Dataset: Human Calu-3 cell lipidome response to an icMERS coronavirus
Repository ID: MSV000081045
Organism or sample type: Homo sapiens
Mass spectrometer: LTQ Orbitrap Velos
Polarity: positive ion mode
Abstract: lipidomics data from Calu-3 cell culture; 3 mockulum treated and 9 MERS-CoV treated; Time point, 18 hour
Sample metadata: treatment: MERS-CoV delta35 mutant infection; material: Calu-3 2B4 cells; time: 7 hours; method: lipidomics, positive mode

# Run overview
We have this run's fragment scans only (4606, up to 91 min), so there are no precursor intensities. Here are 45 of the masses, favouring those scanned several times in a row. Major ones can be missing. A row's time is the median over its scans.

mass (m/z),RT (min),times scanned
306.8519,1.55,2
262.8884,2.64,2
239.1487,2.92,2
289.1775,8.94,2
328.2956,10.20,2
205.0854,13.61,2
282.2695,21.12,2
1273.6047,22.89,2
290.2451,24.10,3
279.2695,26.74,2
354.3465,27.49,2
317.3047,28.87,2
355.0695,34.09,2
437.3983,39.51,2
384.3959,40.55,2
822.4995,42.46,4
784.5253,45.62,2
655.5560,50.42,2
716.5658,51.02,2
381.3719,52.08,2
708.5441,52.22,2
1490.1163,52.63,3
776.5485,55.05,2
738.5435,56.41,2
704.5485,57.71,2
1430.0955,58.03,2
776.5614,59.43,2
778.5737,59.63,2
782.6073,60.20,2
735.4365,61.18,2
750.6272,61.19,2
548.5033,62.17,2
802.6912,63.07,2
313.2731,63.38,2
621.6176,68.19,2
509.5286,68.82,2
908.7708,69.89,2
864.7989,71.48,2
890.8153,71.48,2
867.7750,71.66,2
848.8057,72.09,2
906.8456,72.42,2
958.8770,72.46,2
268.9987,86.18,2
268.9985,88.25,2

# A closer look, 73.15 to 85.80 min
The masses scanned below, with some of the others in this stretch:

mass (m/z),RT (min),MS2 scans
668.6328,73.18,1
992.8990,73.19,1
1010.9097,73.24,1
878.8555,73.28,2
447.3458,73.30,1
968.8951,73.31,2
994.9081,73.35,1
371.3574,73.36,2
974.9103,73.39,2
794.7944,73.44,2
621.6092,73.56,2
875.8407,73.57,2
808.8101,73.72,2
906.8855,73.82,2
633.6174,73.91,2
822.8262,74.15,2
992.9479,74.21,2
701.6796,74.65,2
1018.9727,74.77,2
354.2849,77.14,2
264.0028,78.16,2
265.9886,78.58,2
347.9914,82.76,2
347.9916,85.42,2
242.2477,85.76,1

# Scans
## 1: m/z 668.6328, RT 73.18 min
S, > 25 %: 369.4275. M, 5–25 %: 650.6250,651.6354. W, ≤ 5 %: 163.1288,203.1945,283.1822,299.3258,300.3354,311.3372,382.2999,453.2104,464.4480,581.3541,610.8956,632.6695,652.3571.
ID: The ion is C45H82NO2+. A better scan would help confirm this. Much of the strong signal is not assigned to this ion.

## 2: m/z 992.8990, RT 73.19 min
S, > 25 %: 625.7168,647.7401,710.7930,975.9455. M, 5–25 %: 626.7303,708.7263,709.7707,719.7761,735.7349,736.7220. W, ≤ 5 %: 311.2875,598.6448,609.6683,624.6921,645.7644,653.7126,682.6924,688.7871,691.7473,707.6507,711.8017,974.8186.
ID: Best ion formula, uncertain: C65H118NO5+. A better scan would help confirm this.

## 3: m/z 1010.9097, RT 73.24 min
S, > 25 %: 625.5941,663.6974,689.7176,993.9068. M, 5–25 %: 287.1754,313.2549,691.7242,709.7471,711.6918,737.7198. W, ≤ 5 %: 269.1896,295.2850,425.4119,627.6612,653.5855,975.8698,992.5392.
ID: Best ion formula, uncertain: C65H120NO6+. A better scan would help confirm this. Estimated probability 0.75.
Peak assignments: 993.9068 = C65H119NO5+•; 737.7198 = C51H93O2+; 709.7471 = C50H95N+•; 689.7176 = C47H93O2+; 653.5855 = C44H77O3+; 625.5941 = C43H77O2+

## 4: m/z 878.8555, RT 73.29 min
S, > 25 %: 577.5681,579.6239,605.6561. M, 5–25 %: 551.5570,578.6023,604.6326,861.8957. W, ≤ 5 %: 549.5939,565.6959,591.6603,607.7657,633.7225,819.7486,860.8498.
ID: Best ion formula, uncertain: C56H112NO5+. A better scan would help confirm this.

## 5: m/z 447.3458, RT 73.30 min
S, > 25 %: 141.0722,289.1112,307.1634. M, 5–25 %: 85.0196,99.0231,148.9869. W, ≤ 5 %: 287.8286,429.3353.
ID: Best ion formula, uncertain: C28H47O4+. A better scan would help confirm this. Much of the strong signal is not assigned to this ion.

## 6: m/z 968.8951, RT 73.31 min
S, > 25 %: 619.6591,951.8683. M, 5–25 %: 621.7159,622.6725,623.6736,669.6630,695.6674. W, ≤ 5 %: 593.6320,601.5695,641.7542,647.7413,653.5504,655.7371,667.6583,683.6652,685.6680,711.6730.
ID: Best ion formula, uncertain: C63H118NO5+. A better scan would help confirm this.

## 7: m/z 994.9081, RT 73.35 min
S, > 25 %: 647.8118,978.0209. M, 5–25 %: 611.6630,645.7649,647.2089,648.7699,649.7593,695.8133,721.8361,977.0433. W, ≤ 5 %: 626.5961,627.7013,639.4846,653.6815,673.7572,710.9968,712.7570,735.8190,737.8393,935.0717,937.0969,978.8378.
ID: Best ion formula, uncertain: C65H118NO5+. The selected precursor is its M+2 isotope peak.

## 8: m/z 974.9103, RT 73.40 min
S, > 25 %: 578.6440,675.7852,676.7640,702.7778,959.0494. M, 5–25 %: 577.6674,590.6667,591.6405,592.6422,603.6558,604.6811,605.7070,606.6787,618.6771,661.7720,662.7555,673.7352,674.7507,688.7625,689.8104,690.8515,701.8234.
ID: Best ion formula, uncertain: C62H120NO6+.

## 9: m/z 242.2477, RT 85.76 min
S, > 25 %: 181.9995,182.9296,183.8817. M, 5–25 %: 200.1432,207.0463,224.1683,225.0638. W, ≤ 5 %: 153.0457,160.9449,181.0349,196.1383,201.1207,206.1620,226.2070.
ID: Best ion formula, uncertain: C15H32NO+. Much of the strong signal is not assigned to this ion.

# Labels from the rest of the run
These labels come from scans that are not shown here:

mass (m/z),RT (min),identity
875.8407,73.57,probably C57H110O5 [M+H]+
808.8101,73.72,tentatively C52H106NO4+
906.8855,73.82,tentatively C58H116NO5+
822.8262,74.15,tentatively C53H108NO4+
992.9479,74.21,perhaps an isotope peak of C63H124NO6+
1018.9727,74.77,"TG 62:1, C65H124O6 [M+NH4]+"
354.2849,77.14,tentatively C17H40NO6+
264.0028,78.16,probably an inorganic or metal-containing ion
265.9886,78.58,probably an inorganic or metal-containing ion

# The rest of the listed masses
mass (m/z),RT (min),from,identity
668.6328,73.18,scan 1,probably C45H82NO2+ (the spectrum may be mixed)
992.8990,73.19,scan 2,tentatively C65H118NO5+
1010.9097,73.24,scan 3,tentatively C65H120NO6+
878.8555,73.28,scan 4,tentatively C56H112NO5+
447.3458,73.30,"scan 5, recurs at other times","tentatively C28H47O4+ (the spectrum may be mixed) (perhaps background, or a peak's tail)"
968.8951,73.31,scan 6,tentatively C63H118NO5+
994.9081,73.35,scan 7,perhaps an isotope peak of C65H118NO5+
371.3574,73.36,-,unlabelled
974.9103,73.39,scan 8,tentatively C62H120NO6+
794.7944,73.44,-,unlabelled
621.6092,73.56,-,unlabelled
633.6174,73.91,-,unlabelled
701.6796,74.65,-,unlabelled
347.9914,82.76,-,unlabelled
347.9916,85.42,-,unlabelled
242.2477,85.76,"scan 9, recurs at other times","tentatively C15H32NO+ (the spectrum may be mixed) (perhaps background, or a peak's tail)"